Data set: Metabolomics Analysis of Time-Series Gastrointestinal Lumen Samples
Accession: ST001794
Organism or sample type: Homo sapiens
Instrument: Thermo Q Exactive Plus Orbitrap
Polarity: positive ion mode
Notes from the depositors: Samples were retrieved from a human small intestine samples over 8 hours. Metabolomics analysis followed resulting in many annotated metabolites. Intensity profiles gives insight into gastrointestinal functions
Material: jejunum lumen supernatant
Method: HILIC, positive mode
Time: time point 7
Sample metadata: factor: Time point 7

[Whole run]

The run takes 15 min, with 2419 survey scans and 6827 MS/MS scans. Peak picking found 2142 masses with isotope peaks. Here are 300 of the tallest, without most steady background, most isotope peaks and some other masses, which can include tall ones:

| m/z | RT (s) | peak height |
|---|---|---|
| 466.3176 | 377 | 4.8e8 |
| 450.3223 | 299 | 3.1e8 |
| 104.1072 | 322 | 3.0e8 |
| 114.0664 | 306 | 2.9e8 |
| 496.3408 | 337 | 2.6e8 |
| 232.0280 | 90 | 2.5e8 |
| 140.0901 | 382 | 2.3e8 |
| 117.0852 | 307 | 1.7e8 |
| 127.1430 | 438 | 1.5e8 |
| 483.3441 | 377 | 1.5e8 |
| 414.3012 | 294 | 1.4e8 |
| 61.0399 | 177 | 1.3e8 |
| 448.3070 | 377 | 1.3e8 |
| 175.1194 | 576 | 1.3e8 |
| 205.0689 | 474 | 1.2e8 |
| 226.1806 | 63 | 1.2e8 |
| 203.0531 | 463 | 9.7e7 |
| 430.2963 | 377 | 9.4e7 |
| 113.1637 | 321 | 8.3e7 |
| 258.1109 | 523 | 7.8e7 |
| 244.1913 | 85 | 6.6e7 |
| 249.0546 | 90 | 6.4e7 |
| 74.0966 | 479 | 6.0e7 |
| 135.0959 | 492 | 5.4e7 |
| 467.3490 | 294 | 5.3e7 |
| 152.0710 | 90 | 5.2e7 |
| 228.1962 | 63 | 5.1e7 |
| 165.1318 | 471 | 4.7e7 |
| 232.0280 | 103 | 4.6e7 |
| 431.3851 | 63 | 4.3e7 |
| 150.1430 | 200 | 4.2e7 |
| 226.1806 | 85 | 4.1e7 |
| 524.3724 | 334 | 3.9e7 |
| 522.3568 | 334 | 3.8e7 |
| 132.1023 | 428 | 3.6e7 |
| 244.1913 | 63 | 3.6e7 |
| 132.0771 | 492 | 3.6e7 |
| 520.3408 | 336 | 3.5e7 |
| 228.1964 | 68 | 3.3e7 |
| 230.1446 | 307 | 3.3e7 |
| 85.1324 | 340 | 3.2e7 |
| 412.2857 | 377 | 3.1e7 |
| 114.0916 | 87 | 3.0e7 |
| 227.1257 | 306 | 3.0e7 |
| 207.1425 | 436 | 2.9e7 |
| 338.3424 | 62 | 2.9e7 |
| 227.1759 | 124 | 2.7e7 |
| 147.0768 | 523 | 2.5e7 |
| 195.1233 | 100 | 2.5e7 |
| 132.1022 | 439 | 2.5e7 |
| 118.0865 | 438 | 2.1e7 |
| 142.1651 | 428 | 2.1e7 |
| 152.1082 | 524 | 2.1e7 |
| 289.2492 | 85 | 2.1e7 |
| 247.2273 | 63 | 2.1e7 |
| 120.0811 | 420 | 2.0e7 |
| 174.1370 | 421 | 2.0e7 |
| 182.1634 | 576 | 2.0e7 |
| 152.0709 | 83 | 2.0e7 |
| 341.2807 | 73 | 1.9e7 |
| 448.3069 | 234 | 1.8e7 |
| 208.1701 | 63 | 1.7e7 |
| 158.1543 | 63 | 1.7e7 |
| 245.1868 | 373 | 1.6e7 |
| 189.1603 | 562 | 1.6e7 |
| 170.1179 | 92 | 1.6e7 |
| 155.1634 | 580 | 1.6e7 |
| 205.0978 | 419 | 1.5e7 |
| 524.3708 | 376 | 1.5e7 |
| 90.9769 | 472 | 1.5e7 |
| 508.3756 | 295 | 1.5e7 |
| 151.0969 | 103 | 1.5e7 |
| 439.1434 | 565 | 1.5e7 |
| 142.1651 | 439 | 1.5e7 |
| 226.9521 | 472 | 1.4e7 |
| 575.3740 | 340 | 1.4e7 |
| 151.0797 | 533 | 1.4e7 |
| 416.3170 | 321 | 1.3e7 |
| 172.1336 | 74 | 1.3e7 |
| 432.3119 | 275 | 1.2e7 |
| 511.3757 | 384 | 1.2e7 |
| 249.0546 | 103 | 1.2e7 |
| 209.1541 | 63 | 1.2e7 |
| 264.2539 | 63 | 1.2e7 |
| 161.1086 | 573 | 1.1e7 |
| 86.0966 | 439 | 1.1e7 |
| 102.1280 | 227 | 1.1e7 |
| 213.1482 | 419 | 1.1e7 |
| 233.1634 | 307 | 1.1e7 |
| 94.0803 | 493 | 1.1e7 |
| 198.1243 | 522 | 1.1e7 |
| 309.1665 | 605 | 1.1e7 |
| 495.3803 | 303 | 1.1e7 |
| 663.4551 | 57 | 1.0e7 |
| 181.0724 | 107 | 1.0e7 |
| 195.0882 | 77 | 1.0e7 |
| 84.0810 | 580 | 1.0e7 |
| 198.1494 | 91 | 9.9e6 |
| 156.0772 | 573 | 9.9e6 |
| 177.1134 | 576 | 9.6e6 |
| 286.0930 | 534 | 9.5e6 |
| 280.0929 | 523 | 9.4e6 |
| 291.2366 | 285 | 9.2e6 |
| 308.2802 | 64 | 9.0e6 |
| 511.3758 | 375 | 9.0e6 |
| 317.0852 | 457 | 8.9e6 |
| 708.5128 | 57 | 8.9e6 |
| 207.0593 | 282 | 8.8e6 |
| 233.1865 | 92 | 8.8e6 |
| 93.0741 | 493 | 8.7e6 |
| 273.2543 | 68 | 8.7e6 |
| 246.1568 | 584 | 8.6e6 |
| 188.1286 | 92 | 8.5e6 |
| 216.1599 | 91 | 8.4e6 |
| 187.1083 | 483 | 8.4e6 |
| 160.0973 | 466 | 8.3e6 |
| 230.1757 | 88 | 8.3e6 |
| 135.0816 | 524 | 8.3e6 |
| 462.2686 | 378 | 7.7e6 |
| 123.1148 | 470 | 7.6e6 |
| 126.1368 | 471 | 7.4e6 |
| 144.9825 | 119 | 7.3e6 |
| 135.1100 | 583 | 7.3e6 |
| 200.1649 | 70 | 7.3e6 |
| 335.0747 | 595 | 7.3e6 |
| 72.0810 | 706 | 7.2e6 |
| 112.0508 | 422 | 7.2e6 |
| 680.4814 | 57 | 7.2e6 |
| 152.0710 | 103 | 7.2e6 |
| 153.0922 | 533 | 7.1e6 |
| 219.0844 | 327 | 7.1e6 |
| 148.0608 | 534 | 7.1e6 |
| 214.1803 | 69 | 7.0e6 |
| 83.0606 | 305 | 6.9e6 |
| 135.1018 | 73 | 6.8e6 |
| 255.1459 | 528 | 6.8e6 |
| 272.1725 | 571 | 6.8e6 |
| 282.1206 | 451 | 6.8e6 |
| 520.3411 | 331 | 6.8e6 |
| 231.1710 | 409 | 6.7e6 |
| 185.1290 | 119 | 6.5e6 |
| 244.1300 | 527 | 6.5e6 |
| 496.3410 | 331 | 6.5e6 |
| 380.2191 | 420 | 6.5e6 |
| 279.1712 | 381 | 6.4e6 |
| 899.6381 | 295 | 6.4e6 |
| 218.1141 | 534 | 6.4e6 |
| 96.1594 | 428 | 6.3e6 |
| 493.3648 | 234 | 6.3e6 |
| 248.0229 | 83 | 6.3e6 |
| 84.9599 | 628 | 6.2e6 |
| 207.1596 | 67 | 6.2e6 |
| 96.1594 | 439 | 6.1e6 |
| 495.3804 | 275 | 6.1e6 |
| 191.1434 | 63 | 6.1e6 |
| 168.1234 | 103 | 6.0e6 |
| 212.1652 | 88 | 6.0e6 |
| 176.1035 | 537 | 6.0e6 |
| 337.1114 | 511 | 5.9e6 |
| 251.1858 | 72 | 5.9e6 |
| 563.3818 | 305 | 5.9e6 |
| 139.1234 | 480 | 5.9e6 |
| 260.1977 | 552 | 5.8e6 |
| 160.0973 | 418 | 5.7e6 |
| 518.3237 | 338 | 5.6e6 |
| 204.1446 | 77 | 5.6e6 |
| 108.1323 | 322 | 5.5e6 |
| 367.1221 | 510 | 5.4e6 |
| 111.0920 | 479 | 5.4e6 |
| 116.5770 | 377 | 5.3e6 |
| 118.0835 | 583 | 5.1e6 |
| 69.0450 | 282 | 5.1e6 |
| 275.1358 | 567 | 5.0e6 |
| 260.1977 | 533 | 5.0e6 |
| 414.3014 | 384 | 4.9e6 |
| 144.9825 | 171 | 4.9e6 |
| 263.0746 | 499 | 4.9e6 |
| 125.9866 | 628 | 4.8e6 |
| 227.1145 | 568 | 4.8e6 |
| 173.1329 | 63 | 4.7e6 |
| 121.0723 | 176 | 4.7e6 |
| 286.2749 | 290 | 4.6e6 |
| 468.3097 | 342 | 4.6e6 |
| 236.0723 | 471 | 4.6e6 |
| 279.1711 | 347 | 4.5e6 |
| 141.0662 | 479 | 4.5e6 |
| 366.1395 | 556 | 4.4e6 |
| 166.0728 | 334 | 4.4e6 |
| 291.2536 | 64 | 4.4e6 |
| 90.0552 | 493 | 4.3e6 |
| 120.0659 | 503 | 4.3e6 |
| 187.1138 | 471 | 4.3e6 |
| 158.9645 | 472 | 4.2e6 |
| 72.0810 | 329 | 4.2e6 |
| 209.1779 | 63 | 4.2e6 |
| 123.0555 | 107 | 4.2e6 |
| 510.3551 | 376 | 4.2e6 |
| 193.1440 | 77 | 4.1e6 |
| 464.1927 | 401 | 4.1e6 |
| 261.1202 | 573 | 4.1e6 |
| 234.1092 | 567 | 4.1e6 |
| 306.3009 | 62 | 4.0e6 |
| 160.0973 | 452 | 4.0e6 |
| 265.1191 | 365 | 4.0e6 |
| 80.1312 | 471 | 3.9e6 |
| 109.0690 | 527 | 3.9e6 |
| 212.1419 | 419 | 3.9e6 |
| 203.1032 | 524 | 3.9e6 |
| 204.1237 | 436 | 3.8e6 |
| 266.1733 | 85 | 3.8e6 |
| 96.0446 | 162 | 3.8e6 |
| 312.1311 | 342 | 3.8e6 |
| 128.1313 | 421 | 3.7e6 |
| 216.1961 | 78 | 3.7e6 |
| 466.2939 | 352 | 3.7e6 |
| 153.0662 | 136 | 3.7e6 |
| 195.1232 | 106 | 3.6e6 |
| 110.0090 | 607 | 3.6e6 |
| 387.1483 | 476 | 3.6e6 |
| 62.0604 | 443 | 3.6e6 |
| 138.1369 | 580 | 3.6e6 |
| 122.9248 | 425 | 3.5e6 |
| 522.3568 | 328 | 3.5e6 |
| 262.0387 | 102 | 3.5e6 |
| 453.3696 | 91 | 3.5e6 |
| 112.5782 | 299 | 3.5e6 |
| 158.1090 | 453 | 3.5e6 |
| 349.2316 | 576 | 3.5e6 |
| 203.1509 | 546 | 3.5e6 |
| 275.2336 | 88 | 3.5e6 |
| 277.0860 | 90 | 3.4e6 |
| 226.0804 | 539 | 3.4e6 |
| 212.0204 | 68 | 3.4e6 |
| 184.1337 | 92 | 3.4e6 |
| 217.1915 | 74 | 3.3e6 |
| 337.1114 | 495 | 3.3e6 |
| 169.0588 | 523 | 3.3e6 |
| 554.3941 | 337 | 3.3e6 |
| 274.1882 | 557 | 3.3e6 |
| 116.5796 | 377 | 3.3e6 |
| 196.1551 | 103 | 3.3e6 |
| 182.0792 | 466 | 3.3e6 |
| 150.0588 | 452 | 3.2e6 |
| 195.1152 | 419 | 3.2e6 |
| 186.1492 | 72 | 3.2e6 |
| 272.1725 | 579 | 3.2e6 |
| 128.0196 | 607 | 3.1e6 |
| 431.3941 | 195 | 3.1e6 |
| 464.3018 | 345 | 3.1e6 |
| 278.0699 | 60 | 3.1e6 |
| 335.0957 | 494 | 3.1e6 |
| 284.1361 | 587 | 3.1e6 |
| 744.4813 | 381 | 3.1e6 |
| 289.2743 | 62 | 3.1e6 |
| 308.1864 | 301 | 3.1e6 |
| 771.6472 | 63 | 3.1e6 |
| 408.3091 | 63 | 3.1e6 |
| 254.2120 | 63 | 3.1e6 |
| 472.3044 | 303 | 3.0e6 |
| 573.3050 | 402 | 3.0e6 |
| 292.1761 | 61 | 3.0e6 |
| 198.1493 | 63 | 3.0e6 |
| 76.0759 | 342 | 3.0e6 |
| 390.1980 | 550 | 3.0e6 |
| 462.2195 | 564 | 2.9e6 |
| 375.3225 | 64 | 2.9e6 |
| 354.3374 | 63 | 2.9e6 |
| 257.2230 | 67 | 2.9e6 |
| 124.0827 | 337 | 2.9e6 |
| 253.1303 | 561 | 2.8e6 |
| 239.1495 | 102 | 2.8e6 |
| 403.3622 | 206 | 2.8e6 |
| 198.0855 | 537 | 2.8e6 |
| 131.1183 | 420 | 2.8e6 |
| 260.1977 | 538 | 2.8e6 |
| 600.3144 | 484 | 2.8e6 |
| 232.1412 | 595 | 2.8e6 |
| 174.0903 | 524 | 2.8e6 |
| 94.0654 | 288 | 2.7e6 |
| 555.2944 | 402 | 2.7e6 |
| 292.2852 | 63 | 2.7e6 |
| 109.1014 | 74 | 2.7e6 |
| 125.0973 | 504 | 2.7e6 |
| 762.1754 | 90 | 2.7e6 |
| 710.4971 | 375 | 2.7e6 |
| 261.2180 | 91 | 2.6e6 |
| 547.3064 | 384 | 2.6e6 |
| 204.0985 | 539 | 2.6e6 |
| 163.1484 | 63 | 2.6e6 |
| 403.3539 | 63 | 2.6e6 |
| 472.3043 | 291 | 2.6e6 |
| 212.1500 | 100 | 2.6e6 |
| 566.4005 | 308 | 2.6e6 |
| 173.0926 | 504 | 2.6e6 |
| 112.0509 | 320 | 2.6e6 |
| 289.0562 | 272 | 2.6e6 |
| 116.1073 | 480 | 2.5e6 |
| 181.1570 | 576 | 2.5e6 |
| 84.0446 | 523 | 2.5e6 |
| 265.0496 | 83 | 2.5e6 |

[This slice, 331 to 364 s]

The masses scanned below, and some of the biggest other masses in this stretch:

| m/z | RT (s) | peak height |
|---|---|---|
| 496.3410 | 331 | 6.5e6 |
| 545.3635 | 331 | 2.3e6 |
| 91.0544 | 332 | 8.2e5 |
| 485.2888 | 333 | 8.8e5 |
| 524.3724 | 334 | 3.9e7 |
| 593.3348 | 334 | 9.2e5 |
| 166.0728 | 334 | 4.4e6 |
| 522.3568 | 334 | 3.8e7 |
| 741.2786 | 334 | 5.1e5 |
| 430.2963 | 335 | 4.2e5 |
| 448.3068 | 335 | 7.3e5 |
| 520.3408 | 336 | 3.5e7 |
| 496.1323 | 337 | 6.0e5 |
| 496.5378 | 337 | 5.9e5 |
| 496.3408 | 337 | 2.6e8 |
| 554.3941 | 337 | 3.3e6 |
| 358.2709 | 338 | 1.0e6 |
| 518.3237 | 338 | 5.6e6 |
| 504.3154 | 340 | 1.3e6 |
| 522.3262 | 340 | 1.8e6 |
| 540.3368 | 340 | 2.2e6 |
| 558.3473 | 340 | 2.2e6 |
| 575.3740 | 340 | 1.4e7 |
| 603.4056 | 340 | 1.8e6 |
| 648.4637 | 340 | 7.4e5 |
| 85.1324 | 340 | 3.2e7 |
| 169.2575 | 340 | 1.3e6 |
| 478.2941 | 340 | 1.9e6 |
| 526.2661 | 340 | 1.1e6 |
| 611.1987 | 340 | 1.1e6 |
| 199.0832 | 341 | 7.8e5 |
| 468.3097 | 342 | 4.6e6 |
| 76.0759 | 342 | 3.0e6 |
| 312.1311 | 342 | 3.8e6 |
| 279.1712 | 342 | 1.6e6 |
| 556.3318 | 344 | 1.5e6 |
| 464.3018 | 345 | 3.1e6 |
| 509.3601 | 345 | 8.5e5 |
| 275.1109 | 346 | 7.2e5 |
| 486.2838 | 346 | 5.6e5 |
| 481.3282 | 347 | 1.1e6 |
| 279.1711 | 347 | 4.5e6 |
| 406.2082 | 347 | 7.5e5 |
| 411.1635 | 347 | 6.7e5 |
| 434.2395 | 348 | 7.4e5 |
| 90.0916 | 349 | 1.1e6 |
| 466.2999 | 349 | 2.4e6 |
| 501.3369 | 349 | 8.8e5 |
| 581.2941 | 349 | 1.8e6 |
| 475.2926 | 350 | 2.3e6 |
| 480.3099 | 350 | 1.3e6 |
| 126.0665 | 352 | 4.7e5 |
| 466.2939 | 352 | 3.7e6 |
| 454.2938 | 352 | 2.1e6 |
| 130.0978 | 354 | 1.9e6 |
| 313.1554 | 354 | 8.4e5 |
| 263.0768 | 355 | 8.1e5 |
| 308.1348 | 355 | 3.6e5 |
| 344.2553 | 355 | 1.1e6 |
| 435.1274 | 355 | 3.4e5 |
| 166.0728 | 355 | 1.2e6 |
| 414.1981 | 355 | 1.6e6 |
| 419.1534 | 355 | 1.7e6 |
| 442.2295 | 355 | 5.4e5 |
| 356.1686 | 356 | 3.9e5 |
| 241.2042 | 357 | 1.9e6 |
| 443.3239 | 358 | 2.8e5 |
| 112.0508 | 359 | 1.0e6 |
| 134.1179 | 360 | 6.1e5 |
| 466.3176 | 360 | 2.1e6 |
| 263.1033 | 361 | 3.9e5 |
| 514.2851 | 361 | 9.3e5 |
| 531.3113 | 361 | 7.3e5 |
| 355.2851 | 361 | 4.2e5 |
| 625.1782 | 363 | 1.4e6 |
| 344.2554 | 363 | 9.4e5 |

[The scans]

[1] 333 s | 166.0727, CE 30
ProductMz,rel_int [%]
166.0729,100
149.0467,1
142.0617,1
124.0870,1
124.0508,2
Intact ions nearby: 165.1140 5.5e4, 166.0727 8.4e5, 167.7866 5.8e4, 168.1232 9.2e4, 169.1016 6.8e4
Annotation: Likely formula C6H7N5O ([M+H]+, ion C6H8N5O+). Estimated probability 0.99.
Possible structures for C6H7N5O [M+H]+ (probability):
7-MeG, Cn1cnc2nc(N)nc(O)c21 (0.50)
9-Methylguanine, Cn1cnc2c(O)nc(N)nc21 (0.09)
not listed (0.41)

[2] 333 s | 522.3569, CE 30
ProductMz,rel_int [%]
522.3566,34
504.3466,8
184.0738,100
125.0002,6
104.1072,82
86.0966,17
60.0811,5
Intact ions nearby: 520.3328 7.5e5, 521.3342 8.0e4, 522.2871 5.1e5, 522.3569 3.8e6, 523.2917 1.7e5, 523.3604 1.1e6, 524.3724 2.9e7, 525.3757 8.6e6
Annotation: Fragments are those of a lysophosphatidylcholine. Mass fits LPC 18:1, C26H52NO7P, as [M+H]+.

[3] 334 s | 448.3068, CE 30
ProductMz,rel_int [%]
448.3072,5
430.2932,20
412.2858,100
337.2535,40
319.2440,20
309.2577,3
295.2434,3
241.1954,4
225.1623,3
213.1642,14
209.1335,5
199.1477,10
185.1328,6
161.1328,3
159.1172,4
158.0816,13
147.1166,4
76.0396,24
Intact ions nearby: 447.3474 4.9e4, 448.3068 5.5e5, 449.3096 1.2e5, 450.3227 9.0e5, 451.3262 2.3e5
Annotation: Peaks explained: 412.2858 C26H38NO3+, 337.2535 C24H33O+, 76.0396 C2H6NO2+. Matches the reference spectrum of glycocholic acid. Formula C26H43NO6, ion [M+H-H2O]+, structure CC(CCC(=O)NCC(=O)O)C1CCC2C3C(O)CC4CC(O)CCC4(C)C3CC(O)C12C. Compound class: Steroids and steroid derivatives.

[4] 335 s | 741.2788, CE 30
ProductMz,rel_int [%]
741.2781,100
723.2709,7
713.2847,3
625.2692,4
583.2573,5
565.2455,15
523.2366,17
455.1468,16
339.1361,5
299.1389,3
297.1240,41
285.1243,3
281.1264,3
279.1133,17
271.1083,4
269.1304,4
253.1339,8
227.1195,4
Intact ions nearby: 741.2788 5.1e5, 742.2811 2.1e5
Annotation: Peaks explained: 723.2709 C23H47F3N4O16P+, 713.2847 C22H49F3N4O16P+. Level 4: C23H48F3N4O17P | [M+H]+.

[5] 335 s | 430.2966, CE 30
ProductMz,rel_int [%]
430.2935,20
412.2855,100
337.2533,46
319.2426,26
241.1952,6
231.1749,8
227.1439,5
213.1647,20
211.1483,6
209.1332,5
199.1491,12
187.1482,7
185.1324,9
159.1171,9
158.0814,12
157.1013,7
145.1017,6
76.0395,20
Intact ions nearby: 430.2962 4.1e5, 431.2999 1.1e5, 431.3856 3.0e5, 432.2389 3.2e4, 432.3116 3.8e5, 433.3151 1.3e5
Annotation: Elutes with scan 3, and the two masses fit one molecule, C26H43NO6, as [M+H-H2O]+ there and [M+H-2H2O]+ here. That would make the ion C26H40NO4+.

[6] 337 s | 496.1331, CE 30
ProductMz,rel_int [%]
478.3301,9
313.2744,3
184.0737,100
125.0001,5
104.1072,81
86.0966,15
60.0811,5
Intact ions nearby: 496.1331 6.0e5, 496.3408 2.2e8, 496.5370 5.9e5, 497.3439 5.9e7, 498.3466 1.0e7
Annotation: Small ions: 104.1072 C5H14NO+, 86.0966 C5H12N+, 60.0811 C3H10N+. Commonly read as 104.1072 (choline), though other structures fit. The spectrum may be mixed.

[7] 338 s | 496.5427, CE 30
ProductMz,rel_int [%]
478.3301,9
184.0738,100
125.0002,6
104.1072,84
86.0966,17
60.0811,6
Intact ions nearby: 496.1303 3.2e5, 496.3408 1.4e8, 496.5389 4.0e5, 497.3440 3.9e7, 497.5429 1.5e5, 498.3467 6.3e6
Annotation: Small ions: 104.1072 C5H14NO+, 86.0966 C5H12N+, 60.0811 C3H10N+. Commonly read as 104.1072 (choline), though other structures fit. The spectrum may be mixed.

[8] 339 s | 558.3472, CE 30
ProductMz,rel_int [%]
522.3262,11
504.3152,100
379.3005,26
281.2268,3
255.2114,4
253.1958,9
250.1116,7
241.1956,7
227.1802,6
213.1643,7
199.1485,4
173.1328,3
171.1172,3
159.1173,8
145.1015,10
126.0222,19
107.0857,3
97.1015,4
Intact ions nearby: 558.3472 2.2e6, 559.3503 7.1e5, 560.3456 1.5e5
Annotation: Precursor loses 2 H2O to 522.3262, 3 H2O to 504.3152. Tentatively CC(CCCC(C)C1CCC2C3C(O)CC4CC(O)CCC4(C)C3CC(O)C12C)C(=O)NCCS(=O)(=O)O or a related isomer (C29H51NO7S, [M+H]+). Estimated probability 0.51. Class: Steroids and steroid derivatives.
Possible structures for C29H51NO7S [M+H]+ (probability):
CC(CCCC(C)C1CCC2C3C(O)CC4CC(O)CCC4(C)C3CC(O)C12C)C(=O)NCCS(=O)(=O)O (0.40)
CC(CCCC(C)C1CCC2C3C(O)CC4CC(O)CC(O)C4(C)C3CCC12C)C(=O)NCCS(=O)(=O)O (0.06)
not listed (0.54)

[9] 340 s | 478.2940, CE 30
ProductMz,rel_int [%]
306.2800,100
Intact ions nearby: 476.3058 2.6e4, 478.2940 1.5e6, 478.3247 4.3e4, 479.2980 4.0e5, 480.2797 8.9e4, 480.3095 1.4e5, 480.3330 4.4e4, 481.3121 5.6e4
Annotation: Tentative composition C23H45NO7P+. Estimated probability 0.80. Class: Glycerophospholipids.
Possible structures for C23H44NO7P [M+H]+ (probability):
GP-NAE 18:2, CCCCCC=CCC=CCCCCCCCC(=O)NCCOP(=O)(O)OCC(O)CO (0.17)
not listed (0.83)

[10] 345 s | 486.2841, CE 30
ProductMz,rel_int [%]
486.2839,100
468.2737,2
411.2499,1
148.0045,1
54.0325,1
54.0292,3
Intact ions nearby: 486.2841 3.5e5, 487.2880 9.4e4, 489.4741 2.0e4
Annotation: Precursor loses H2O to 468.2737. Likely formula C26H41NO6 ([M+Na]+, ion C26H41NNaO6+).

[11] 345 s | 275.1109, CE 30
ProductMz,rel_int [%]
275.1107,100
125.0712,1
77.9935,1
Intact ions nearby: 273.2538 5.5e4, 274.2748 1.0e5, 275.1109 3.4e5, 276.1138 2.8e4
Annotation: Ion formula C10H20NaO7+; adduct and structure open. Another ion of the same compound would help confirm this.

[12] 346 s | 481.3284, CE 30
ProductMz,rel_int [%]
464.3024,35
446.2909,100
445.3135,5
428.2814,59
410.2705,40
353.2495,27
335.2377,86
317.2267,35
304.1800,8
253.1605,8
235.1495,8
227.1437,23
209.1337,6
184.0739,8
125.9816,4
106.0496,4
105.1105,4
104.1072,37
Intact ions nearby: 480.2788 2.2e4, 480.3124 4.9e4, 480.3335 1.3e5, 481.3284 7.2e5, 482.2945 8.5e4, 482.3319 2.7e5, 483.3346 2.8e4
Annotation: Appears at about the same time as scan 10, and together they fit one molecule, C26H41NO6, as [M+Na]+ there and [M+NH4]+ here. Precursor loses NH3 to 464.3024, H2O + NH3 to 446.2909. [M+NH4]+ of C26H41NO6; best candidate, uncertain: 7-oxo-glycodeoxycholate, CC(CCC(=O)NCC(=O)O)C1CCC2C3C(=O)CC4CC(O)CCC4(C)C3CC(O)C12C. Estimated probability 0.59. Class: Steroids and steroid derivatives.
Possible structures for C26H41NO6 [M+NH4]+ (probability):
7-oxo-glycodeoxycholate, CC(CCC(=O)NCC(=O)O)C1CCC2C3C(=O)CC4CC(O)CCC4(C)C3CC(O)C12C (0.59)
not listed (0.41)

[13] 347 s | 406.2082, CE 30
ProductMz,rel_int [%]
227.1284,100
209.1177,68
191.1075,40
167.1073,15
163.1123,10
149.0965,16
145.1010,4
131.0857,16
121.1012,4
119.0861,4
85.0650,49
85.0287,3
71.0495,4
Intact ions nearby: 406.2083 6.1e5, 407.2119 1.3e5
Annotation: Assigned ions: 227.1284 C12H19O4+, 209.1177 C12H17O3+, 191.1075 C12H15O2+, 85.0650 C5H9O+. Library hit: 12:4+3O fatty acyl hexoside; C18H28O9; [M+NH4]+; C1(CO)OC(OCCC=CCC2C(=O)CCC2CC(=O)O)C(O)C(O)C1O. A positional isomer or stereoisomer could give the same spectrum. Belongs to Lipids and lipid-like molecules / Fatty Acyls.

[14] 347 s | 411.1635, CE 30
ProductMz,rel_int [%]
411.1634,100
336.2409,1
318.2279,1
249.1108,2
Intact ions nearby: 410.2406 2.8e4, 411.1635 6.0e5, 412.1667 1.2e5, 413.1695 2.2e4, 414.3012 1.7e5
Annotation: Comes out with scan 13, and together they fit one molecule, C18H28O9, as [M+NH4]+ there and [M+Na]+ here. That would make the ion C18H28NaO9+.

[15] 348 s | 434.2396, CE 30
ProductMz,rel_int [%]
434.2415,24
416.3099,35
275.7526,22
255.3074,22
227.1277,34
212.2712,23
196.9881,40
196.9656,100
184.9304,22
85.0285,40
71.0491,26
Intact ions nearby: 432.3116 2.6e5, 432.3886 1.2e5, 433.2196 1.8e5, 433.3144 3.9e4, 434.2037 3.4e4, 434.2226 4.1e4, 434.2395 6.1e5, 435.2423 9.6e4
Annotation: Small ions: 85.0285 C4H5O2+, 71.0491 C4H7O+.

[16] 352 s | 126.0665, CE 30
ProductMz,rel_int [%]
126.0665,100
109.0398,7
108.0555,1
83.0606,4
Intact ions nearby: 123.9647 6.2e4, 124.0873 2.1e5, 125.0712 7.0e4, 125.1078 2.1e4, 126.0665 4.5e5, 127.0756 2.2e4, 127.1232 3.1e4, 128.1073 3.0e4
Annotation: Precursor loses NH3 to 109.0398, H2O to 108.0555, HNCO to 83.0606. [M+H]+ of C5H7N3O; best candidate, uncertain: 5-methylcytosine, Cc1cnc(=O)[nH]c1N. Estimated probability 0.52. Class: Diazines.
Possible structures for C5H7N3O [M+H]+ (probability):
5-methylcytosine, Cc1cnc(=O)[nH]c1N (0.52)
1-Methylcytosine, Cn1ccc(N)nc1=O (0.04)
not listed (0.44)

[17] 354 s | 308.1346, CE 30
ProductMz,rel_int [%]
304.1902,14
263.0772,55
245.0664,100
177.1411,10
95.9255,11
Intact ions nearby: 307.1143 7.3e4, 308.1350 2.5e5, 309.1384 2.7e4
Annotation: Precursor loses C2H7N to 263.0772. Tentative composition C12H22NO8+. This scan alone may not settle the call. Estimated probability 0.86.

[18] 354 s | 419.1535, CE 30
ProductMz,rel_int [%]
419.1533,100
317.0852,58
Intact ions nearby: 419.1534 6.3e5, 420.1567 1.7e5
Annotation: Likely formula C16H28O11 ([M+Na]+, ion C16H28NaO11+). Estimated probability 0.99. Class: Fatty Acyls.
Possible structures for C16H28O11 [M+Na]+ (probability):
CCC(C)C(=O)OC1OC(COC2OCC(O)C(O)C2O)C(O)C(O)C1O (0.14)
1-(3-Methylbutanoyl)-6-apiosylglucose, CC(C)CC(=O)OC1OC(COC2OCC(O)(CO)C2O)C(O)C(O)C1O (0.06)
not listed (0.80)

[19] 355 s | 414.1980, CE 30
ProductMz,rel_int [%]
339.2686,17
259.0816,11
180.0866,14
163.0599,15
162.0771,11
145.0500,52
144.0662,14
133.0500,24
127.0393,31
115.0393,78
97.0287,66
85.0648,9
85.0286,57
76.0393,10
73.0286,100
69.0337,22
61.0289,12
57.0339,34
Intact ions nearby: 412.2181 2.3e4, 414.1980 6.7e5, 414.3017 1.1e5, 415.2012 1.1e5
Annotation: Elutes with scan 18, and the two masses fit one molecule, C16H28O11, as [M+Na]+ there and [M+NH4]+ here. The ion is then C16H32NO11+.

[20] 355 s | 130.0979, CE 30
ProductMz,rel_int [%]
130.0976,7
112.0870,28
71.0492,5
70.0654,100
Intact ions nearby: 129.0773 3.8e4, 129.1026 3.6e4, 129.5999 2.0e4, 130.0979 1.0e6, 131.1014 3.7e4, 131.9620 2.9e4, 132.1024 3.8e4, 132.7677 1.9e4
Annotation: Precursor loses H2O to 112.0870. Likely formula C5H11N3O ([M+H]+, ion C5H12N3O+). Estimated probability 0.88.
Possible structures for C5H11N3O [M+H]+ (probability):
4-guanidinobutanal, N=C(N)NCCCC=O (0.24)
2-hydroxypyrrolidine-1-carboximidamide, N=C(N)N1CCCC1O (0.15)
not listed (0.61)

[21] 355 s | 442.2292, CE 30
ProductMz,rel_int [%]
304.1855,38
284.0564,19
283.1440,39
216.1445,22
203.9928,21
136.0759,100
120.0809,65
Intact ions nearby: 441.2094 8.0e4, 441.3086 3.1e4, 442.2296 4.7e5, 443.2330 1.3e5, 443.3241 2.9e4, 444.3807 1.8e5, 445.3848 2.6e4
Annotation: Tentative composition C19H38NO8S+. What was isolated is the M+2 isotope of that ion. Estimated probability 0.75.

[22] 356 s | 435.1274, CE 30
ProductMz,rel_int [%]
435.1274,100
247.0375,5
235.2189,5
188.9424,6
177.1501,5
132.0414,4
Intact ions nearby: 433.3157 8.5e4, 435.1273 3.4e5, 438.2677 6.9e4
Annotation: Comes out with scan 18, and together they fit one molecule, C16H28O11, as [M+Na]+ there and [M+K]+ here. The ion is then C16H28KO11+.

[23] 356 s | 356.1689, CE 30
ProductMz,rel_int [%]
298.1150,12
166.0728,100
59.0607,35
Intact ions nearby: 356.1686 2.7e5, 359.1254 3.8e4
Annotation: Small ions: 166.0728 C6H8N5O+, 59.0607 C2H7N2+. Ranked ion formulas (unconfirmed): C13H22N7O5+, score 0.14.

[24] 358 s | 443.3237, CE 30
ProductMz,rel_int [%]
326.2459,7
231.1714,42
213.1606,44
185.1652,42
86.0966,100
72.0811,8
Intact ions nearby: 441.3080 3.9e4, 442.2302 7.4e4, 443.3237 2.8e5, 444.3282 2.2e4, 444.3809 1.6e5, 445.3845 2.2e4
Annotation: Peaks explained: 213.1606 C11H21N2O2+, 86.0966 C5H12N+. Likely formula C22H42N4O5 ([M+H]+, ion C22H43N4O5+). Estimated probability 0.98. Class: Polypeptides.
Possible structures for C22H42N4O5 [M+H]+ (probability):
CC(C)CC(NC(=O)C(NC(=O)C(CC(C)C)NC(=O)C(N)C(C)C)C(C)C)C(=O)O (0.11)
not listed (0.89)

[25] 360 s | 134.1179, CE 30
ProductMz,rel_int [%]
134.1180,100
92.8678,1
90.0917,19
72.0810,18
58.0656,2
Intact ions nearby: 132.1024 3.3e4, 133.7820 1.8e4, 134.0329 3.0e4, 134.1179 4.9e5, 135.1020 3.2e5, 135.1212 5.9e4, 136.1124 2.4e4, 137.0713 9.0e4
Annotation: Ion formula C6H16NO2+; adduct and structure open. Estimated probability 1.00. Class: Organonitrogen compounds.
Possible structures (probability):
bis(2-hydroxyethyl)-dimethylazanium, C[N+](C)(CCO)CCO as [M]+ (0.46)
Ethyl diethanolamine, CCN(CCO)CCO as [M+H]+ (0.03)
not listed (0.51)

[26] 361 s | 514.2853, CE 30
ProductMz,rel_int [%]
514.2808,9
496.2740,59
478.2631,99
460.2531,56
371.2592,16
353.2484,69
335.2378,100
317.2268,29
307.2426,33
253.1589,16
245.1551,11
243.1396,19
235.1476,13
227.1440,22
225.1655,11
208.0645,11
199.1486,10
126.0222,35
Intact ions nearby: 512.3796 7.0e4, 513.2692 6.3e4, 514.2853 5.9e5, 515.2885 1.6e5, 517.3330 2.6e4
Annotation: Ion formula C26H44NO7S+; adduct and structure open. Estimated probability 1.00. Class: Steroids and steroid derivatives.

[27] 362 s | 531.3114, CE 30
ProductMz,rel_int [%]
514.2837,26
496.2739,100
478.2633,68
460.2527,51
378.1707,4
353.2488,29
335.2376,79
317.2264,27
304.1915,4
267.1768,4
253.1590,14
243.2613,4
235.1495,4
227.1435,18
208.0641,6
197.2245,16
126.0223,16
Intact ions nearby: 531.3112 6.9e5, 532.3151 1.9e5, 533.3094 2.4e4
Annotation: Likely formula C26H43NO7S ([M+NH4]+, ion C26H47N2O7S+). Estimated probability 0.91. Class: Steroids and steroid derivatives.
Possible structures for C26H43NO7S [M+NH4]+ (probability):
CC(CCC(=O)NCCS(=O)(=O)O)C1CCC2C3C(=O)C(O)C4CC(O)CCC4(C)C3CCC12C (in silico) (0.14)
7-oxo-taurodeoxycholate, CC(CCC(=O)NCCS(=O)(=O)O)C1CCC2C3C(=O)CC4CC(O)CCC4(C)C3CC(O)C12C (0.14)
not listed (0.72)

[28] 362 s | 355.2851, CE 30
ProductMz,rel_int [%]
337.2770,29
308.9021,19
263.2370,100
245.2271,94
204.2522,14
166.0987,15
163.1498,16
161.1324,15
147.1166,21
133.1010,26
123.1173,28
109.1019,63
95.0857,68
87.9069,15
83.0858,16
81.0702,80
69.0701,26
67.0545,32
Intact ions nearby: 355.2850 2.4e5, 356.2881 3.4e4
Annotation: Fragments: 263.2370 C18H31O+, 245.2271 C18H29+, 95.0857 C7H11+, 81.0702 C6H9+. C21H38O4, [M+H]+: MG 18:2 or an isomer (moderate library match). The chain is known only by its carbons and double bonds. Class: monoacylglycerol.

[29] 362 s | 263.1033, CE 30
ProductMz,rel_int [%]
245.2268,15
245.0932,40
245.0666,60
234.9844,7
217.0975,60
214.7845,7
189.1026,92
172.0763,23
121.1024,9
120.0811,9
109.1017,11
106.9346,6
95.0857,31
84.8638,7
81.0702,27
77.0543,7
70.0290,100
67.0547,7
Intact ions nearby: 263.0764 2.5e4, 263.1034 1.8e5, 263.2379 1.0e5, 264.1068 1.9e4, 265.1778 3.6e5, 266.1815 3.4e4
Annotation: Assigned product ions: 245.0932 C13H13N2O3+, 217.0975 C12H13N2O2+, 189.1026 C11H13N2O+, 95.0857 C7H11+, 81.0702 C6H9+, 70.0290 C3H4NO+. Likely formula C13H14N2O4 ([M+H]+, ion C13H15N2O4+). Estimated probability 0.92. Class: Carboxylic acids and derivatives.
Possible structures for C13H14N2O4 [M+H]+ (probability):
O=C(O)CC1NC(=O)C(Cc2ccccc2)NC1=O (0.23)
2-(3-amino-2,5-dioxopyrrolidin-1-yl)-3-phenylpropanoic acid, NC1CC(=O)N(C(Cc2ccccc2)C(=O)O)C1=O (0.04)
6-amino-3-benzyl-1,4-oxazocane-2,5,8-trione, NC1CC(=O)OC(=O)C(Cc2ccccc2)NC1=O (0.04)
5-benzyl-1-methyl-3,6-dioxopiperazine-2-carboxylic acid, CN1C(=O)C(Cc2ccccc2)NC(=O)C1C(=O)O (0.04)
not listed (0.65)

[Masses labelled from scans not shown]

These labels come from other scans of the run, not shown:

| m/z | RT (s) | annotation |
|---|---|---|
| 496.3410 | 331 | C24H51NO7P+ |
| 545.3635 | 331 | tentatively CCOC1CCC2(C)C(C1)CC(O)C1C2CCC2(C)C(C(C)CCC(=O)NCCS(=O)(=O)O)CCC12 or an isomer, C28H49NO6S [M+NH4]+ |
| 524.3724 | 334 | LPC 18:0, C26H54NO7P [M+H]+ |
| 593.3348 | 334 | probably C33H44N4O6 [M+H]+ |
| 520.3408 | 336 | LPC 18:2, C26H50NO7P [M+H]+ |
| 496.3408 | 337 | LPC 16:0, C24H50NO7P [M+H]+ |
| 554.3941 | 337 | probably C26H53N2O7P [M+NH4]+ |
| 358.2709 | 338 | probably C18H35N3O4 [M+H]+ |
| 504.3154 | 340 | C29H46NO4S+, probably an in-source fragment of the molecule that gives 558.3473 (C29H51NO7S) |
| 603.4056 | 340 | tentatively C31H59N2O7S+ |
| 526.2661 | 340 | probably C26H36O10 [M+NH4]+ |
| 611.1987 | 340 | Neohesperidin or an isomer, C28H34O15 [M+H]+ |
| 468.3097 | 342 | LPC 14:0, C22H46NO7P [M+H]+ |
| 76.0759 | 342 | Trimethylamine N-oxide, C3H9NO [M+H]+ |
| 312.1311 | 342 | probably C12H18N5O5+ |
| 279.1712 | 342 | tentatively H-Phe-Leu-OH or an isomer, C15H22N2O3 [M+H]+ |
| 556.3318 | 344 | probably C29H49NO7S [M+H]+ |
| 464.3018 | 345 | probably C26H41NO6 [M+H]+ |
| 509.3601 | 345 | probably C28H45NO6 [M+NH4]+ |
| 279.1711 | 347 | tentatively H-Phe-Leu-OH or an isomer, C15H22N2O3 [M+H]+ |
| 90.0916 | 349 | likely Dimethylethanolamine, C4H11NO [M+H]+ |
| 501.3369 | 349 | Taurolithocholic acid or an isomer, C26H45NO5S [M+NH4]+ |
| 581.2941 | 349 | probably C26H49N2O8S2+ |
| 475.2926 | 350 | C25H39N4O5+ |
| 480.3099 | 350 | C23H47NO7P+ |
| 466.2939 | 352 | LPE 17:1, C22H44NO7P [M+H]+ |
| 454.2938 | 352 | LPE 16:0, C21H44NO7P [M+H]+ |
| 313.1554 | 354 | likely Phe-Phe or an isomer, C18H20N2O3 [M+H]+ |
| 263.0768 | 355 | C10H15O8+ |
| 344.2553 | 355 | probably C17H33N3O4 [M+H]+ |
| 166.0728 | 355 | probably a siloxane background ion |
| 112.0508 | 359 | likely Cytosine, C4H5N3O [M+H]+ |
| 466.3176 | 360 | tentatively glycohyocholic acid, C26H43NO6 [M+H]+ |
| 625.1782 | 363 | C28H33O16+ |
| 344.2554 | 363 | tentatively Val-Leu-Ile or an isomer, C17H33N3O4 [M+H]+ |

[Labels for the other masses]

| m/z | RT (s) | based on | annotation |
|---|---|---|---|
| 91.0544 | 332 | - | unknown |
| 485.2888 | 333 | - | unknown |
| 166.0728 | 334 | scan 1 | probably C6H7N5O [M+H]+ |
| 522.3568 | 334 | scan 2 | LPC 18:1, C26H52NO7P [M+H]+ |
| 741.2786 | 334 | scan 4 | probably C23H48F3N4O17P [M+H]+ |
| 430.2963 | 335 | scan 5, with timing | probably [M+H-2H2O]+ of the molecule that gives 448.3068 (putatively glycocholic acid) |
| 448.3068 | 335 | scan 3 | putatively glycocholic acid, C26H43NO6 [M+H-H2O]+ |
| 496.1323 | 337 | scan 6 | unknown |
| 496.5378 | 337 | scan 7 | unknown |
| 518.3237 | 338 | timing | probably [M+Na]+ of the molecule that gives 496.3408 (LPC 16:0) |
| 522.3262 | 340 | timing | probably [M+H-2H2O]+ of the molecule that gives 558.3473 (C29H51NO7S) |
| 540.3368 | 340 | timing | probably [M+H-H2O]+ of the molecule that gives 558.3473 (C29H51NO7S) |
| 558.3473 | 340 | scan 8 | tentatively CC(CCCC(C)C1CCC2C3C(O)CC4CC(O)CCC4(C)C3CC(O)C12C)C(=O)NCCS(=O)(=O)O or an isomer, C29H51NO7S [M+H]+ |
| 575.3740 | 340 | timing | probably [M+NH4]+ of the molecule that gives 558.3473 (C29H51NO7S) |
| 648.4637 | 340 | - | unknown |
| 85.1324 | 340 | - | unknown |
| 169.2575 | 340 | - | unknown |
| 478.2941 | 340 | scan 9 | tentatively C23H45NO7P+ |
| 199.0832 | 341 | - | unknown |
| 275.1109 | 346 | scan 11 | probably C10H20NaO7+ |
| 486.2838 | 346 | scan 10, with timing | probably [M+Na]+ of the molecule that gives 481.3282 (tentatively 7-oxo-glycodeoxycholate) |
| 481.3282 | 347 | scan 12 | tentatively 7-oxo-glycodeoxycholate, C26H41NO6 [M+NH4]+ |
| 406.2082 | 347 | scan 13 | putatively 12:4+3O fatty acyl hexoside or an isomer, C18H28O9 [M+NH4]+ |
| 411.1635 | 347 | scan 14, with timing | probably [M+Na]+ of the molecule that gives 406.2082 (putatively 12:4+3O fatty acyl hexoside or an isomer) |
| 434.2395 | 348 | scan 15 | unknown |
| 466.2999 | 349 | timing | probably [M+H-H2O]+ of the molecule that gives 501.3369 (Taurolithocholic acid or an isomer) |
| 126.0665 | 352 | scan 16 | tentatively 5-methylcytosine, C5H7N3O [M+H]+ |
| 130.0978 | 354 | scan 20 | probably C5H11N3O [M+H]+ |
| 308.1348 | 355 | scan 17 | tentatively C12H22NO8+ |
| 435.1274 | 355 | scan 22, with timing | probably [M+K]+ of the molecule that gives 419.1534 (C16H28O11) |
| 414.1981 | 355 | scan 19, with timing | probably [M+NH4]+ of the molecule that gives 419.1534 (C16H28O11) |
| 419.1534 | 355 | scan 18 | probably C16H28O11 [M+Na]+ |
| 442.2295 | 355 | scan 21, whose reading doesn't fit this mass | unknown |
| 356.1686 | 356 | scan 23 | unknown |
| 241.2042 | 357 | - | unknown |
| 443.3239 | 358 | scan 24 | probably C22H42N4O5 [M+H]+ |
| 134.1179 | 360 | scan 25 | C6H16NO2+ |
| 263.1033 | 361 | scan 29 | probably C13H14N2O4 [M+H]+ |
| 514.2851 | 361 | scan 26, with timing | probably [M+H]+ of the molecule that gives 531.3113 (C26H43NO7S) |
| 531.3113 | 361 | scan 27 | probably C26H43NO7S [M+NH4]+ |
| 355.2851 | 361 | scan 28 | tentatively MG 18:2 or an isomer, C21H38O4 [M+H]+ |

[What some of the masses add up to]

- At 335 s, 2 masses probably come from one molecule, putatively glycocholic acid (C26H43NO6): 448.3068 [M+H-H2O]+ and 430.2963 [M+H-2H2O]+.
- At 337 s, 2 masses probably come from one molecule, LPC 16:0 (C24H50NO7P): 496.3408 [M+H]+ and 518.3237 [M+Na]+.
- At 340 s, 5 masses probably come from one molecule, tentatively CC(CCCC(C)C1CCC2C3C(O)CC4CC(O)CCC4(C)C3CC(O)C12C)C(=O)NCCS(=O)(=O)O or an isomer (C29H51NO7S): 558.3473 [M+H]+, 575.3740 [M+NH4]+, 540.3368 [M+H-H2O]+, 522.3262 [M+H-2H2O]+ and 504.3154 fragment.
- At 347 s, 2 masses probably come from one molecule, tentatively 7-oxo-glycodeoxycholate (C26H41NO6): 481.3282 [M+NH4]+ and 486.2838 [M+Na]+.
- At 347 s, 2 masses probably come from one molecule, putatively 12:4+3O fatty acyl hexoside or an isomer (C18H28O9): 406.2082 [M+NH4]+ and 411.1635 [M+Na]+.
- At 349 s, 2 masses probably come from one molecule, Taurolithocholic acid or an isomer (C26H45NO5S): 501.3369 [M+NH4]+ and 466.2999 [M+H-H2O]+.
- At 355 s, 3 masses probably come from one molecule, C16H28O11: 419.1534 [M+Na]+, 414.1981 [M+NH4]+ and 435.1274 [M+K]+.
- At 361 s, 2 masses probably come from one molecule, C26H43NO7S: 531.3113 [M+NH4]+ and 514.2851 [M+H]+.